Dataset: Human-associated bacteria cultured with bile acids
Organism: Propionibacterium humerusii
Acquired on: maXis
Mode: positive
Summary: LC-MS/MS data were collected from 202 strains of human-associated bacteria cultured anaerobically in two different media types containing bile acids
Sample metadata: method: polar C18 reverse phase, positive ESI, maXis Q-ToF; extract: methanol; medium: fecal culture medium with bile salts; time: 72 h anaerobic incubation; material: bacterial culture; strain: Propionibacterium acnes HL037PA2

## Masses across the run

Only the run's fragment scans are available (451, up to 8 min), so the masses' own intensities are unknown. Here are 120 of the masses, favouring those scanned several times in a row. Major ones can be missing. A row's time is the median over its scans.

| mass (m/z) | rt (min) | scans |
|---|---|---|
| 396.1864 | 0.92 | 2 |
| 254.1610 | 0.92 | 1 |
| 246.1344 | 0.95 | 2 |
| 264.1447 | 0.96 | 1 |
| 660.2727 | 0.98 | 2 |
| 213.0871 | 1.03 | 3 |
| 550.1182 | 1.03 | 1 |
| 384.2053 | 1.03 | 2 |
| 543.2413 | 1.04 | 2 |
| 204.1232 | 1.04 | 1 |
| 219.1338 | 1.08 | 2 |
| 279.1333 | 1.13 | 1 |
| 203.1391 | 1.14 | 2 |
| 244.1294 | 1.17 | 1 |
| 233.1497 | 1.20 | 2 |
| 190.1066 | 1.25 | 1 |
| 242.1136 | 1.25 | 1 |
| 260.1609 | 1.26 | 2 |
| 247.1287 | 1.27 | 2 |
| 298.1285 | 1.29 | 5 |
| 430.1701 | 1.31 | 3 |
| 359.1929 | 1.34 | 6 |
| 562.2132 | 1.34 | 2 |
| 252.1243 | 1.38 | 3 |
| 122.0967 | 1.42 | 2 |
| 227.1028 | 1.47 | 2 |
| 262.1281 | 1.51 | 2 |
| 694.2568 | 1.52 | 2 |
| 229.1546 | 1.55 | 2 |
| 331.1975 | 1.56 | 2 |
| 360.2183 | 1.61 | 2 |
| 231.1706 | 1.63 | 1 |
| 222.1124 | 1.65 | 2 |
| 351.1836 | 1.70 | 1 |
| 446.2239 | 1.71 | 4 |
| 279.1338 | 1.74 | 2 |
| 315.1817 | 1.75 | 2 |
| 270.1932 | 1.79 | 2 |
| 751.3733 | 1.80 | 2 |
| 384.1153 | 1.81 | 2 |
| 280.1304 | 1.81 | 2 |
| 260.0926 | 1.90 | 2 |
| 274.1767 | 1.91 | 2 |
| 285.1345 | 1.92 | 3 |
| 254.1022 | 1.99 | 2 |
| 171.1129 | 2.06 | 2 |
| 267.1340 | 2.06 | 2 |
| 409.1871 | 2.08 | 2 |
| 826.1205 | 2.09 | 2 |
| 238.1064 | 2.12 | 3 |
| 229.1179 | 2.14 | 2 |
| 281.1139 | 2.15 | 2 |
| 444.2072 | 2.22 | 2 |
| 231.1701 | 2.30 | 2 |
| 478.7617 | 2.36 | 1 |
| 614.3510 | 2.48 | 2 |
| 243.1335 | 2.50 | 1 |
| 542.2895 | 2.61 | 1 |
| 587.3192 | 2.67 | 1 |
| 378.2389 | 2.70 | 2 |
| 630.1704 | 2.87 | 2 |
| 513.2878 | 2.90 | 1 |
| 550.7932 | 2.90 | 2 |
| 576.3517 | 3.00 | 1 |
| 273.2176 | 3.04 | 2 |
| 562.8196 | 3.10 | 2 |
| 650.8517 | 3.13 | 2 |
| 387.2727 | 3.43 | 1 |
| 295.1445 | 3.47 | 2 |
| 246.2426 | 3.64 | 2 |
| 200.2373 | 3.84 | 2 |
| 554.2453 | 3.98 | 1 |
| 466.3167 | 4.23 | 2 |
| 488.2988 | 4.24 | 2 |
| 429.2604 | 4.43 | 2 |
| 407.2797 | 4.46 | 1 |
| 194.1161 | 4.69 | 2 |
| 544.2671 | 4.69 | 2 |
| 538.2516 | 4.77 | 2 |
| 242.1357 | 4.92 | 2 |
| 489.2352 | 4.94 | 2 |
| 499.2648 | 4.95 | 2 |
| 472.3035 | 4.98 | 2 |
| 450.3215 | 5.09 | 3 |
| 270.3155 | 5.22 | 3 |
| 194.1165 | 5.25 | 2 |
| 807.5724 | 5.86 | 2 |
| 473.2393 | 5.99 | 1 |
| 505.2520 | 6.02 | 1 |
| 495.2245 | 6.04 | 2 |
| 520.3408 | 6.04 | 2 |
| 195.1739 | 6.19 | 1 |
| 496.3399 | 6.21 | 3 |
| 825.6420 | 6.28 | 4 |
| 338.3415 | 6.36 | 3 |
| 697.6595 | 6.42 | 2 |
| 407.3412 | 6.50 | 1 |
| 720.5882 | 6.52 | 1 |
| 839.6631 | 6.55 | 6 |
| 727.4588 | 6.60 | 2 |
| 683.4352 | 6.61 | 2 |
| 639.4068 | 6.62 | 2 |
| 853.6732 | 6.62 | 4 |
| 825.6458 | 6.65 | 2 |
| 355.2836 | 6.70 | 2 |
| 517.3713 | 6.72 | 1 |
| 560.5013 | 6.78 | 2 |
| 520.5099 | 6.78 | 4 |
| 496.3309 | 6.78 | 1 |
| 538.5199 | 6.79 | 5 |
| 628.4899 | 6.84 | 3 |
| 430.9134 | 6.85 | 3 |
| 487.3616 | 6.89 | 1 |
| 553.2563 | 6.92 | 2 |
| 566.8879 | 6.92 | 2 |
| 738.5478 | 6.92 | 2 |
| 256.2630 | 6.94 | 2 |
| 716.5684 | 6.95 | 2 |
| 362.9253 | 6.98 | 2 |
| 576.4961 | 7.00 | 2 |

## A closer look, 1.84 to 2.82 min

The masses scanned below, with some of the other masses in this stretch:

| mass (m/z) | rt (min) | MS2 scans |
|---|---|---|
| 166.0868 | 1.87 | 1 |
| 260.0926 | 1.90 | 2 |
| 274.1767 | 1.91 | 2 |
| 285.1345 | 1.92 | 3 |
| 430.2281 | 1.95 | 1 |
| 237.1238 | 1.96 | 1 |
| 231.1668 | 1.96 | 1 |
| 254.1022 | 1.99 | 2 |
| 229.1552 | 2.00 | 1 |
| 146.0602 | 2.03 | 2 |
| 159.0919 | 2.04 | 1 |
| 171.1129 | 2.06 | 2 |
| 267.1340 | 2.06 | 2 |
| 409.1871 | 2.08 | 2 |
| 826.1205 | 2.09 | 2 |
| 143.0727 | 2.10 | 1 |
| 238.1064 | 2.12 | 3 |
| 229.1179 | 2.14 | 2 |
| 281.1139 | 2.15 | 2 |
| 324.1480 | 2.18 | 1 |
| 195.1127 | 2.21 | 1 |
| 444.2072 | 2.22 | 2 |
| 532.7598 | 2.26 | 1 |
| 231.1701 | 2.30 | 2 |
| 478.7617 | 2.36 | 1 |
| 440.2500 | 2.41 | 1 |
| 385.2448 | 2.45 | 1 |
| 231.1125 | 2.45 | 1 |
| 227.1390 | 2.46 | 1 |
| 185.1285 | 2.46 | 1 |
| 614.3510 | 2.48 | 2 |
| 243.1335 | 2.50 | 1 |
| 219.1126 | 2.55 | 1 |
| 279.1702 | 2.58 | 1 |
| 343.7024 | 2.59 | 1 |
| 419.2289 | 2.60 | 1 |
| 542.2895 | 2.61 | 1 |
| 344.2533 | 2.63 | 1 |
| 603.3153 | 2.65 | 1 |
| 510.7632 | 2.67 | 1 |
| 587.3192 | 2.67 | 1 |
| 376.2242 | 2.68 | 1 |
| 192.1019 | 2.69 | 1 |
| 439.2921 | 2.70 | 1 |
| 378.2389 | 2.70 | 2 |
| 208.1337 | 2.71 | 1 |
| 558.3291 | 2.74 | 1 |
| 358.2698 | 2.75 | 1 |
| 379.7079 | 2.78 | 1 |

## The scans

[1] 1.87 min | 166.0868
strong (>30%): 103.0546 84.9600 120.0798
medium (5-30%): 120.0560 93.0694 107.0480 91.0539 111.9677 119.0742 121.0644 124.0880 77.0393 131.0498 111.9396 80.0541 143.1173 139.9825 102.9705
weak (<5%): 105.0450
Likely Phenylalanine, NC(Cc1ccccc1)C(=O)O (C9H11NO2, [M+H]+). This scan alone may not settle the call. Estimated probability 0.74.
Structure candidates for C9H11NO2 [M+H]+, most likely first: Phenylalanine, NC(Cc1ccccc1)C(=O)O (74%); not listed (26%)
Peak assignments: 131.0498 C9H7O+ loss of H2O + NH3; 121.0644 C8H9O+ loss of CH3NO; 120.0798 C8H10N+ phenylalanine immonium; 120.0560 C8H8O+•; 103.0546 C8H7+ loss of CH5NO2; 93.0694 C7H9+ (piece *Cc1ccccc1); 91.0539 C7H7+ benzyl/tropylium; 77.0393 C6H5+ phenyl

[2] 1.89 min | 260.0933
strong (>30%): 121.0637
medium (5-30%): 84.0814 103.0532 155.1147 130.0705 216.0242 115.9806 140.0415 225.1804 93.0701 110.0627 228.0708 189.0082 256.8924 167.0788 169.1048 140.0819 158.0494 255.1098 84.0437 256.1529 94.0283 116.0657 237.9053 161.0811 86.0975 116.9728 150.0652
Ion formula probably C14H14NO4+. This scan alone may not settle the call. Estimated probability 0.88.
Peak assignments: 121.0637 C8H9O+ loss of C6H5NO3; 103.0532 C8H7+ loss of C6H7NO4; 94.0283 C5H4NO+ loss of C9H10O3; 93.0701 C7H9+ loss of C7H5NO4; 84.0437 C4H6NO+ loss of C10H8O3

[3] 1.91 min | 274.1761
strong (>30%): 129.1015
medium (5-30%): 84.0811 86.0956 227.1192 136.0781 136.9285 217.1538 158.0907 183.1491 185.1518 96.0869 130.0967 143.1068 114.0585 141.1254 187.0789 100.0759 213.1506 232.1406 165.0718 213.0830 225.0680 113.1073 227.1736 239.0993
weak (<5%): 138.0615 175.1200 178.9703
Likely formula C12H23N3O4 ([M+H]+, ion C12H24N3O4+). This scan alone may not settle the call. Estimated probability 0.73.
Structure candidates for C12H23N3O4 [M+H]+, most likely first: Gly-Val-Val, CC(C)C(NC(=O)C(NC(=O)CN)C(C)C)C(=O)O (15%); not listed (85%)
Peak assignments: 217.1538 C10H21N2O3+ loss of C2H3NO; 183.1491 C10H19N2O+ loss of C2H5NO3; 143.1068 C8H15O2+ loss of C4H9N3O2; 130.0967 C5H12N3O+ loss of C7H12O3; 129.1015 C6H13N2O+ loss of C6H11NO3; 113.1073 C6H13N2+ loss of C6H11NO4; 100.0759 C5H10NO+ loss of C7H14N2O3; 86.0956 C5H12N+ loss of C7H12N2O4; 84.0811 C5H10N+ loss of C7H14N2O4

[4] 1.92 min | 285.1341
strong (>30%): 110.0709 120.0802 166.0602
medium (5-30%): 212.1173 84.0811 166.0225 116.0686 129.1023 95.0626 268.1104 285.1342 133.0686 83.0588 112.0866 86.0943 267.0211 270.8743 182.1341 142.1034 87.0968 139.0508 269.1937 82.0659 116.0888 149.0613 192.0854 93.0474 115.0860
Ion formula probably C15H17N4O2+. Estimated probability 0.56.
Structure candidates for C15H16N4O2 [M+H]+, most likely first: CYCLO(-HIS-PHE), O=C1NC(Cc2cnc[nH]2)C(=O)NC1Cc1ccccc1 (15%); not listed (85%)
Peak assignments: 285.1342 precursor; 212.1173 C13H14N3+ loss of C2H3NO2; 166.0602 C7H8N3O2+ loss of C8H9N; 139.0508 C6H7N2O2+ loss of C9H10N2; 120.0802 C8H10N+ loss of C7H7N3O2; 115.0860 C5H11N2O+ loss of C10H6N2O; 112.0866 C5H10N3+ loss of C10H7NO2; 110.0709 C5H8N3+ loss of C10H9NO2; 84.0811 C5H10N+; 82.0659 C5H8N+

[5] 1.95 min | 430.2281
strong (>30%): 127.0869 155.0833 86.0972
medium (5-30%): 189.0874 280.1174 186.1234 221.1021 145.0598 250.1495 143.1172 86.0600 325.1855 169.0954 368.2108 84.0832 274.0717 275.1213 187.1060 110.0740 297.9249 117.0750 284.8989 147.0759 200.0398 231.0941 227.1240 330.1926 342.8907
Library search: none. No formula scored well. Small ions: 147.0759 C5H11N2O3+, 145.0598 C5H9N2O3+, 127.0869 C6H11N2O+, 86.0972 C5H12N+, 86.0600 C4H8NO+. Possible markers: 86.0972 (leucine or isoleucine immonium).

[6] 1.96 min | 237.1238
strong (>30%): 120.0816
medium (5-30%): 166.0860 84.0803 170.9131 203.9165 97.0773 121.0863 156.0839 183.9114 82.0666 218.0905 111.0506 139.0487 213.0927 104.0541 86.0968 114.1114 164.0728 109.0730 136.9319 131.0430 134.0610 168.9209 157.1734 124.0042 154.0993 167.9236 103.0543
Likely formula C12H16N2O3 ([M+H]+, ion C12H17N2O3+). Estimated probability 0.80. Likely class: Carboxylic acids and derivatives.
Structure candidates for C12H16N2O3 [M+H]+, most likely first: Ala-phe, CC(N)C(=O)NC(Cc1ccccc1)C(=O)O (23%); beta-Ala-Phe, NCCC(=O)NC(Cc1ccccc1)C(=O)O (22%); not listed (55%)
Peak assignments: 166.0860 C9H12NO2+ loss of C3H5NO; 120.0816 C8H10N+ loss of C4H7NO3; 103.0543 C8H7+ loss of C4H10N2O3; 86.0968 C5H12N+ loss of C7H5NO3; 84.0803 C5H10N+ loss of C7H7NO3

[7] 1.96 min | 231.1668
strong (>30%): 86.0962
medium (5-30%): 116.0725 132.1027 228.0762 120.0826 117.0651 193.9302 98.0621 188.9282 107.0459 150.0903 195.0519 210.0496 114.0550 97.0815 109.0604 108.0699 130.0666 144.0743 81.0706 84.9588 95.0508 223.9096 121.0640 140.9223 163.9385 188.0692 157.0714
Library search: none. No formula scored well.

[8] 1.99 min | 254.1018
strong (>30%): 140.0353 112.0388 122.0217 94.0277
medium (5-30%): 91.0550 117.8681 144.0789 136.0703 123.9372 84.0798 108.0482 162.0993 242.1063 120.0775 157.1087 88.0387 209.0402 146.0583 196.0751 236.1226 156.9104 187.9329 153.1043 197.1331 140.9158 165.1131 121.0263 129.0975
Ion formula probably C12H16NO5+. Estimated probability 0.55.
Peak assignments: 112.0388 C5H6NO2+ loss of C7H10O3; 94.0277 C5H4NO+ loss of C7H12O4; 91.0550 C7H7+ loss of C5H9NO5; 88.0387 C3H6NO2+ loss of C9H10O3; 84.0798 C5H10N+ loss of C7H6O5

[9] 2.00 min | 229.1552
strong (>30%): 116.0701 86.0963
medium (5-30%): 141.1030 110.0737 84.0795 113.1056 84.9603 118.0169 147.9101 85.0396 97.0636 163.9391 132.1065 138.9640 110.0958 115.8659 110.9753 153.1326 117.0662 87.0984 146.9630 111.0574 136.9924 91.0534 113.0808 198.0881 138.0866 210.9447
Likely formula C11H20N2O3 ([M+H]+, ion C11H21N2O3+). Estimated probability 0.76.
Peak assignments: 141.1030 C7H13N2O+ loss of C4H8O2; 117.0662 C4H9N2O2+ loss of C7H12O; 116.0701 C5H10NO2+ loss of C6H11NO; 110.0958 C7H12N+ loss of C4H9NO3; 91.0534 C7H7+; 86.0963 C5H12N+ loss of C6H9NO3; 85.0396 C3H5N2O+ loss of C8H16O2

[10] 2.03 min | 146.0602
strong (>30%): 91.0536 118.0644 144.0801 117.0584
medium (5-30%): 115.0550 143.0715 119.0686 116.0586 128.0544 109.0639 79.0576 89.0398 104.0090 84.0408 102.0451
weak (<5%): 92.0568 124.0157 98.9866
The ion is C9H8NO+. This scan alone may not settle the call. Estimated probability 0.98.
Peak assignments: 118.0644 C8H8N+ loss of CO; 91.0536 C7H7+ loss of C2HNO

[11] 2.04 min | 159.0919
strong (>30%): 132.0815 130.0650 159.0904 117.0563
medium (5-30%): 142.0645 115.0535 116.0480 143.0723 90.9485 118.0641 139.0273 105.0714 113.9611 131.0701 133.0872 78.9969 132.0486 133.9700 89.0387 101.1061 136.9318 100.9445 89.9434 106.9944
Likely formula C10H10N2 ([M+H]+, ion C10H11N2+). Estimated probability 0.72.
Structure candidates, most likely first: 1,2,3,4-tetrahydropyrrolo[2,3-b]indole, c1ccc2c3c([nH]c2c1)NCC3 as [M+H]+ (19%); 2-amino-1-(1H-indol-3-yl)ethanol, NCC(O)c1c[nH]c2ccccc12 as [M+H-H2O]+ (3%); not listed (78%)
Peak assignments: 159.0904 precursor; 143.0723 C10H9N+•; 142.0645 C10H8N+ loss of NH3; 132.0815 C9H10N+ loss of HCN; 130.0650 C9H8N+ loss of CH3N; 118.0641 C8H8N+ loss of C2H3N; 117.0563 C8H7N+•; 115.0535 C9H7+ loss of CH4N2; 89.0387 C7H5+ loss of C3H6N2

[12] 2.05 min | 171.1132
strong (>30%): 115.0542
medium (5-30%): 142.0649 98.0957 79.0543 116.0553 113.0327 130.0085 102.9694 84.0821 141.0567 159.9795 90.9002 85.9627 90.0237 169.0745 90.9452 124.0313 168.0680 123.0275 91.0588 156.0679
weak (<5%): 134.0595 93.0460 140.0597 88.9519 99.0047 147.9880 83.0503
Ion formula probably C8H15N2O2+. Some main peaks are unassigned, so the spectrum may be mixed.

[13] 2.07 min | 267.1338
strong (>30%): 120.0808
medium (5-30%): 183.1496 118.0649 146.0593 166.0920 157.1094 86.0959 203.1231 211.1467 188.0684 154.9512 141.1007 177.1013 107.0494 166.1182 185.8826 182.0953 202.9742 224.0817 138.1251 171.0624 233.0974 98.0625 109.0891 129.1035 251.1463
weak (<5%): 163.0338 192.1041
Likely formula C13H18N2O4 ([M+H]+, ion C13H19N2O4+). Estimated probability 0.73.
Peak assignments: 183.1496 C10H19N2O+ loss of C3O3; 177.1013 C10H13N2O+ loss of C3H6O3; 146.0593 C9H8NO+ loss of C4H11NO3; 120.0808 C8H10N+ loss of C5H9NO4; 118.0649 C8H8N+ loss of C5H11NO4; 107.0494 C7H7O+ loss of C6H12N2O3; 86.0959 C5H12N+ loss of C8H7NO4

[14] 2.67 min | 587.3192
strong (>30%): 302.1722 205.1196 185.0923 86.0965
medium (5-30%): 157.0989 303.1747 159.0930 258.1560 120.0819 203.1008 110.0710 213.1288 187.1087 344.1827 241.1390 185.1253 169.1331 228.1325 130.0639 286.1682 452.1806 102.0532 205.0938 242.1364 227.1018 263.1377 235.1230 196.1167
Likely formula C29H42N6O7 ([M+H]+, ion C29H43N6O7+). This scan alone may not settle the call. Estimated probability 0.82.
Peak assignments: 258.1560 C10H20N5O3+; 241.1390 C8H21N2O6+; 235.1230 C16H15N2+; 227.1018 C10H15N2O4+; 205.1196 C9H13N6+; 205.0938 C6H13N4O4+; 185.0923 C8H13N2O3+; 169.1331 C9H17N2O+; 110.0710 C5H8N3+; 86.0965 C5H12N+

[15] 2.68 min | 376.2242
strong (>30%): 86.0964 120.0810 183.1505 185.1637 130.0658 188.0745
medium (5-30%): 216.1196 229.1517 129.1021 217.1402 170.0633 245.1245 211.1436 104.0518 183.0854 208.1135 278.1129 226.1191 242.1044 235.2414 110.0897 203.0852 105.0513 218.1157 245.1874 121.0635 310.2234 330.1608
Ion formula probably C20H30N3O4+. Estimated probability 0.53.
Peak assignments: 278.1129 C13H16N3O4+ loss of C7H14; 245.1874 C15H23N3+•; 242.1044 C14H14N2O2+•; 226.1191 C10H16N3O3+ loss of C10H14O; 211.1436 C11H19N2O2+ loss of C9H11NO2; 203.0852 C16H11+; 185.1637 C10H21N2O+ loss of C10H9NO3; 130.0658 C9H8N+; 129.1021 C6H13N2O+; 120.0810 C8H10N+; 86.0964 C5H12N+

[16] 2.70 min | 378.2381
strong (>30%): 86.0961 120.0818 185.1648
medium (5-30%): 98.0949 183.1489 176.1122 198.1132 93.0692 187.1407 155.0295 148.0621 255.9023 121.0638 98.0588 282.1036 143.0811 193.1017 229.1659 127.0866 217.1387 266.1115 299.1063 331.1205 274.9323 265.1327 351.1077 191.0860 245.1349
Ion formula probably C20H32N3O4+. Estimated probability 0.53.
Structure candidates for C20H31N3O4 [M+H]+, most likely first: Ile-Val-Phe, CCC(C)C(N)C(=O)NC(C(=O)NC(Cc1ccccc1)C(=O)O)C(C)C (7%); Val-Ile-Phe, CCC(C)C(NC(=O)C(N)C(C)C)C(=O)NC(Cc1ccccc1)C(=O)O (7%); Leu-Val-Phe, CC(C)CC(N)C(=O)NC(C(=O)NC(Cc1ccccc1)C(=O)O)C(C)C (6%); not listed (80%)
Peak assignments: 265.1327 C17H17N2O+; 198.1132 C10H16NO3+ loss of C10H16N2O; 193.1017 C15H13+; 191.0860 C15H11+; 185.1648 C10H21N2O+ loss of C10H11NO3; 183.1489 C10H19N2O+ loss of C10H13NO3; 148.0621 C8H8N2O+•; 143.0811 C6H11N2O2+; 127.0866 C6H11N2O+; 121.0638 C8H9O+; 93.0692 C7H9+; 86.0961 C5H12N+

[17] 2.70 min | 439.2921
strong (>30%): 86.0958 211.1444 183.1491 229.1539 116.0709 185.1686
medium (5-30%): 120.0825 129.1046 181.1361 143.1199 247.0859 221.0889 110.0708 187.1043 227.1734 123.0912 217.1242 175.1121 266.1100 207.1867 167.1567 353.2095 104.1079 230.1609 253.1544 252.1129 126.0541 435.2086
Ion formula probably C22H39N4O5+. Estimated probability 0.80.
Peak assignments: 353.2095 C21H27N3O2+•; 253.1544 C13H21N2O3+ loss of C9H18N2O2; 229.1539 C11H21N2O3+; 221.0889 C6H13N4O5+; 211.1444 C11H19N2O2+; 183.1491 C10H19N2O+; 175.1121 C12H15O+; 126.0541 C6H8NO2+; 123.0912 C7H11N2+; 116.0709 C5H10NO2+; 110.0708 C5H8N3+; 86.0958 C5H12N+

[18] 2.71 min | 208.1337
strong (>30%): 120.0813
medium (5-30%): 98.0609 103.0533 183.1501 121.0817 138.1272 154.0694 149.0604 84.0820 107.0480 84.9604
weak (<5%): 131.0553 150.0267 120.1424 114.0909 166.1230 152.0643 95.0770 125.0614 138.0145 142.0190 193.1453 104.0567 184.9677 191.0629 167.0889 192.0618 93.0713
The ion is C12H18NO2+. This scan alone may not settle the call. Estimated probability 0.98.
Peak assignments: 149.0604 C9H9O2+ loss of C3H9N; 138.1272 C9H16N+ loss of C3H2O2; 120.0813 C8H10N+ loss of C4H8O2; 114.0909 C6H12NO+ loss of C6H6O; 103.0533 C8H7+ loss of C4H11NO2; 98.0609 C5H8NO+ loss of C7H10O

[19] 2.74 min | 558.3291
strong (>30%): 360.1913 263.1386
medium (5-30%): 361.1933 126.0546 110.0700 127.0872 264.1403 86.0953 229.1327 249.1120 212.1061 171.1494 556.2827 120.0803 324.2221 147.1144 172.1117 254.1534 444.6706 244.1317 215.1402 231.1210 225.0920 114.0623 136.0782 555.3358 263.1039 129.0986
Ion formula probably C29H44N5O6+. Estimated probability 0.80.
Peak assignments: 360.1913 C19H26N3O4+ loss of C10H18N2O2; 324.2221 C12H30N5O5+; 263.1386 C14H19N2O3+; 263.1039 C13H15N2O4+; 254.1534 C17H20NO+; 229.1327 C14H17N2O+; 225.0920 C15H13O2+; 212.1061 C14H14NO+; 172.1117 C12H14N+; 171.1494 C9H19N2O+; 127.0872 C6H11N2O+; 126.0546 C6H8NO2+; 120.0803 C8H10N+

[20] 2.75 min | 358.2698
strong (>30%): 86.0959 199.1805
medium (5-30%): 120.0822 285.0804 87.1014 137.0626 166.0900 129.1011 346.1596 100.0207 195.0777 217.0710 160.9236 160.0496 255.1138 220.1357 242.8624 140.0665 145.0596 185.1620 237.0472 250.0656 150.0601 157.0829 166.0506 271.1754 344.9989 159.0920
Ion formula probably C18H36N3O4+. Estimated probability 0.59.
Structure candidates for C18H35N3O4 [M+H]+, most likely first: Leu-leu-leu, CC(C)CC(N)C(=O)NC(CC(C)C)C(=O)NC(CC(C)C)C(=O)O (17%); Ile-Ile-Ile, CCC(C)C(N)C(=O)NC(C(=O)NC(C(=O)O)C(C)CC)C(C)CC (8%); Leu-Leu-Ile, CCC(C)C(NC(=O)C(CC(C)C)NC(=O)C(N)CC(C)C)C(=O)O (5%); Leu-Ile-Ile, CCC(C)C(NC(=O)C(NC(=O)C(N)CC(C)C)C(C)CC)C(=O)O (5%); Leu-Ile-Leu, CCC(C)C(NC(=O)C(N)CC(C)C)C(=O)NC(CC(C)C)C(=O)O (4%); not listed (61%)
Peak assignments: 199.1805 C11H23N2O+ loss of C7H13NO3; 166.0506 C8H8NO3+; 159.0920 C10H11N2+; 86.0959 C5H12N+

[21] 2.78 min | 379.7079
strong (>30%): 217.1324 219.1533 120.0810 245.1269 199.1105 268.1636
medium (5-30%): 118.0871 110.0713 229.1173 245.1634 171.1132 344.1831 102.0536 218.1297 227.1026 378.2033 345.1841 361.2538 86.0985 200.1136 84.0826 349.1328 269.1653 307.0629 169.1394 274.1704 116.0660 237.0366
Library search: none. No formula scored well. Small ions: 120.0810 C8H10N+, 118.0871 C5H12NO2+. Possible markers: 120.0810 (phenylalanine immonium).

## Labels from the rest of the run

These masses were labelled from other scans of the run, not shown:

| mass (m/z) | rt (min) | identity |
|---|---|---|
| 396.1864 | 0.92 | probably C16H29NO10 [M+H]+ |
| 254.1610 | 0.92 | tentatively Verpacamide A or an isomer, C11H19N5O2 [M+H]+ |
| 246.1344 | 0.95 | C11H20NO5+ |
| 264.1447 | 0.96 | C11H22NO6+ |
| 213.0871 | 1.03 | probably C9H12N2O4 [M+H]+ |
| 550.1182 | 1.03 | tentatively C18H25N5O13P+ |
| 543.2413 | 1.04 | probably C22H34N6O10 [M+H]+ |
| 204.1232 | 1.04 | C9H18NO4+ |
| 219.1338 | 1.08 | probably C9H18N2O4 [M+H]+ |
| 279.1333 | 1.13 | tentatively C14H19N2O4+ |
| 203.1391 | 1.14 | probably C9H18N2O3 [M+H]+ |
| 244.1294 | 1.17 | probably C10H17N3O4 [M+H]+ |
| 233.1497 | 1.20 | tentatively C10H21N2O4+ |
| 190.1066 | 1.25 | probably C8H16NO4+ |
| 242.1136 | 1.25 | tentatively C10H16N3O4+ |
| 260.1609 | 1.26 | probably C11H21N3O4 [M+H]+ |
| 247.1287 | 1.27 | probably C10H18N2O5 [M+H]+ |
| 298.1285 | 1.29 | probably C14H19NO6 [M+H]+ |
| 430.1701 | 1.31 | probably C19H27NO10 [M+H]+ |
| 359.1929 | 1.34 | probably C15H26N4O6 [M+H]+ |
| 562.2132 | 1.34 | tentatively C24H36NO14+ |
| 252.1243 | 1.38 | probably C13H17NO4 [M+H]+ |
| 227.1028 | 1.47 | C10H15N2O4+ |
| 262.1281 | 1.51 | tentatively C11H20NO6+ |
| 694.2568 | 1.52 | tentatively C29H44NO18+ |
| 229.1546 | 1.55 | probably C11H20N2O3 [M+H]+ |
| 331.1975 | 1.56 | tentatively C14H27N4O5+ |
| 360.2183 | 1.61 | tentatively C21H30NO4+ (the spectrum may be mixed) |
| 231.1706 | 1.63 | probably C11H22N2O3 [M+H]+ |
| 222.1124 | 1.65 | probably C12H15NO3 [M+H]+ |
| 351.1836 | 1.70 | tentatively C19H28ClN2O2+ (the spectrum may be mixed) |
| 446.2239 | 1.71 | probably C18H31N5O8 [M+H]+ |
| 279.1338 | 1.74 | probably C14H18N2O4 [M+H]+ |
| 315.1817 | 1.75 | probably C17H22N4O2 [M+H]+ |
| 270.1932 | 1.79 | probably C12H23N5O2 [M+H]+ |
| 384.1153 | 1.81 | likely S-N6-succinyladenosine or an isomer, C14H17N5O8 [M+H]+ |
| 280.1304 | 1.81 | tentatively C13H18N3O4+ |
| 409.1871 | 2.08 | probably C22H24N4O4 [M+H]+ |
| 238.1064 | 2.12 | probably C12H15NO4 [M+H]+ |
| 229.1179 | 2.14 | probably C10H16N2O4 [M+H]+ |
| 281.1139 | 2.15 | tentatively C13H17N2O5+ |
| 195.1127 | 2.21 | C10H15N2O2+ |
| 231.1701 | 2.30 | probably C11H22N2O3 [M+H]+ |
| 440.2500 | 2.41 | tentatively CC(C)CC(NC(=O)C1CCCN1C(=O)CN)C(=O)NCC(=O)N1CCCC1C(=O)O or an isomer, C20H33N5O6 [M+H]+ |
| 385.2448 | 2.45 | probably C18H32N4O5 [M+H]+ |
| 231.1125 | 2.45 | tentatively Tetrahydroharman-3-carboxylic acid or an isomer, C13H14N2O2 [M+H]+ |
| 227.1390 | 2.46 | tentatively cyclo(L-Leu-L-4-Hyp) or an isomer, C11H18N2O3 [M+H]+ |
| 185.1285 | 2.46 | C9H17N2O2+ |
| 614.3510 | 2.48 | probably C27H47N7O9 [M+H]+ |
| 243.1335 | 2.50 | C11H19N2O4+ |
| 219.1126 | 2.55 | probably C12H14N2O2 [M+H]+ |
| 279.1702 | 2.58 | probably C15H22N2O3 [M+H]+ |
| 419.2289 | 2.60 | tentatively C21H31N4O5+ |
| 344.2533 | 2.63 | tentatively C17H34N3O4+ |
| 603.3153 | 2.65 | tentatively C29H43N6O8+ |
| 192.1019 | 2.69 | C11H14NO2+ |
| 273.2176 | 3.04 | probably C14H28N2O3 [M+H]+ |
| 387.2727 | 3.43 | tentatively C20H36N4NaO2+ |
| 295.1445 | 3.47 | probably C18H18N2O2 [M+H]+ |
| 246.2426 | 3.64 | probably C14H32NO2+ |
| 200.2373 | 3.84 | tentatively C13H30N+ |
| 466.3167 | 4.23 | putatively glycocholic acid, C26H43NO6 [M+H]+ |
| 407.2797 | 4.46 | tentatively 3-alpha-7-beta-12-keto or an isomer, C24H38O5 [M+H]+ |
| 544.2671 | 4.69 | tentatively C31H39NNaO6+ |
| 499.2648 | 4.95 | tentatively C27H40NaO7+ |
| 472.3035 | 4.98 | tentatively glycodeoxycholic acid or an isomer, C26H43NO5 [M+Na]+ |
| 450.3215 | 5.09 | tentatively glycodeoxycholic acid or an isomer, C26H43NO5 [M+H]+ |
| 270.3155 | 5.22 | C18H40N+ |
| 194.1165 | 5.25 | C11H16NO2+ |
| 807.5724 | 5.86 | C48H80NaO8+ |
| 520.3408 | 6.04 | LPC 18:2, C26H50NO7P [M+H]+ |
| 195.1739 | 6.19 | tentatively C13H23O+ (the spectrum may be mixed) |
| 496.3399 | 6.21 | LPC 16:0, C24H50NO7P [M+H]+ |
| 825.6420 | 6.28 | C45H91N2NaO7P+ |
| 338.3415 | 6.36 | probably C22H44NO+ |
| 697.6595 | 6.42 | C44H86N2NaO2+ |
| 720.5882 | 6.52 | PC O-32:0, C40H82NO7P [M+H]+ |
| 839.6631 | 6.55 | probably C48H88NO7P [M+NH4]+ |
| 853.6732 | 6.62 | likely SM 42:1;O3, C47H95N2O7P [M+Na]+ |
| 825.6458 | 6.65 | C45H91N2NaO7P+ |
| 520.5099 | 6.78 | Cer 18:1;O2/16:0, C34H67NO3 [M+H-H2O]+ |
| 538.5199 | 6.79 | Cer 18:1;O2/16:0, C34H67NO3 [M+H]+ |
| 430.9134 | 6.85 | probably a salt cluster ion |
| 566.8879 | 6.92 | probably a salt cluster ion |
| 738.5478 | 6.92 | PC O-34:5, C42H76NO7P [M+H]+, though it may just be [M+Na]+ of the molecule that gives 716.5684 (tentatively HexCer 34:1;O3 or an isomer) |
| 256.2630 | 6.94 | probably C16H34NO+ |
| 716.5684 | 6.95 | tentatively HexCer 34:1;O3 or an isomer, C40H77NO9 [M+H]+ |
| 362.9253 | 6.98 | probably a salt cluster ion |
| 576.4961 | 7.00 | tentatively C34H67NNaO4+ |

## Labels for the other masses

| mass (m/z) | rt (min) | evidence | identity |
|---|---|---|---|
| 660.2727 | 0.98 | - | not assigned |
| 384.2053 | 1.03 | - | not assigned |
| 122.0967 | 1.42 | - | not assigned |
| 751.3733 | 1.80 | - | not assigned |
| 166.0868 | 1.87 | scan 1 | likely Phenylalanine, C9H11NO2 [M+H]+ |
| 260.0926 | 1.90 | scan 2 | tentatively C14H14NO4+ |
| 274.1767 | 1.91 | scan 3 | probably C12H23N3O4 [M+H]+ |
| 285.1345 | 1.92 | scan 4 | tentatively C15H17N4O2+ |
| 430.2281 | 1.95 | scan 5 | not assigned |
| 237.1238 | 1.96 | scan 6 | probably C12H16N2O3 [M+H]+ |
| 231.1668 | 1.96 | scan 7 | not assigned |
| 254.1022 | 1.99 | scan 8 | tentatively C12H16NO5+ |
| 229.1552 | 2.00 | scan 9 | probably C11H20N2O3 [M+H]+ |
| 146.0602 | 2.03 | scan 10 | probably C9H8NO+ |
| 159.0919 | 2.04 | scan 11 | probably C10H10N2 [M+H]+ |
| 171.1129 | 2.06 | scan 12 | tentatively C8H15N2O2+ (the spectrum may be mixed) |
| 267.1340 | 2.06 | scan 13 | probably C13H18N2O4 [M+H]+ |
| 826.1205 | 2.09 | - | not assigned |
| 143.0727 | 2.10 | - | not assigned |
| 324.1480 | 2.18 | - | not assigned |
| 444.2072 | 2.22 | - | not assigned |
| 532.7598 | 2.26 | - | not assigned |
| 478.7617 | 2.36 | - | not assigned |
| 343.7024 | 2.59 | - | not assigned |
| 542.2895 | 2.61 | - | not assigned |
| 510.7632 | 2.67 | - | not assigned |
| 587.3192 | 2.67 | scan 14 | probably C29H42N6O7 [M+H]+ |
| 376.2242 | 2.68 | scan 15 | tentatively C20H30N3O4+ |
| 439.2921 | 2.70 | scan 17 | tentatively C22H39N4O5+ |
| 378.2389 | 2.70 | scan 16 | tentatively C20H32N3O4+ |
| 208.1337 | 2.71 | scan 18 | probably C12H18NO2+ |
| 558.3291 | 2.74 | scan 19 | tentatively C29H44N5O6+ |
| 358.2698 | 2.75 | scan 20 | tentatively C18H36N3O4+ |
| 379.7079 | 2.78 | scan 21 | not assigned |
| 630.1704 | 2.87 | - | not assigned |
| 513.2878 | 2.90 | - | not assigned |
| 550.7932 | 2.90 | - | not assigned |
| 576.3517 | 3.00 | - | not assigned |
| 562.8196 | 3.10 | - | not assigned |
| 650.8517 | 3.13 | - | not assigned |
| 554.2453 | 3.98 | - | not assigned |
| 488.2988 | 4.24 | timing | probably [M+Na]+ of the molecule that gives 466.3167 (putatively glycocholic acid) |
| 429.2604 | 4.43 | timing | probably [M+Na]+ of the molecule that gives 407.2797 (tentatively 3-alpha-7-beta-12-keto or an isomer) |
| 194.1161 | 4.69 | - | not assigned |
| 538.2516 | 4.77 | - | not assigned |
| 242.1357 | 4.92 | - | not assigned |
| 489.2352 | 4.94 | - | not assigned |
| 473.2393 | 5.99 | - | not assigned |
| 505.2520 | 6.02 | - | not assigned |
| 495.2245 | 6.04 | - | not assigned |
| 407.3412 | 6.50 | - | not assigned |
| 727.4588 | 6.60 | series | probably an ethoxylated polymer, in a series with steps of C2H4O |
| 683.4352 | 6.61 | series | probably an ethoxylated polymer, in a series with steps of C2H4O |
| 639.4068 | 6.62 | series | probably an ethoxylated polymer, in a series with steps of C2H4O |
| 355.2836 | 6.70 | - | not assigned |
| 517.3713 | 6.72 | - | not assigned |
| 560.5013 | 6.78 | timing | probably [M+Na]+ of the molecule that gives 538.5199 (Cer 18:1;O2/16:0) |
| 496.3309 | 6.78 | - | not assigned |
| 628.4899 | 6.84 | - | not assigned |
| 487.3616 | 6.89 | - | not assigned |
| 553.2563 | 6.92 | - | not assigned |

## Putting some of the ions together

- At 4.23 min, 2 masses probably come from one molecule, putatively glycocholic acid (C26H43NO6): 466.3167 [M+H]+ and 488.2988 [M+Na]+.
- At 4.46 min, 2 masses probably come from one molecule, tentatively 3-alpha-7-beta-12-keto or an isomer (C24H38O5): 407.2797 [M+H]+ and 429.2604 [M+Na]+.
- At 6.79 min, 2 masses probably come from one molecule, Cer 18:1;O2/16:0 (C34H67NO3): 538.5199 [M+H]+ and 560.5013 [M+Na]+.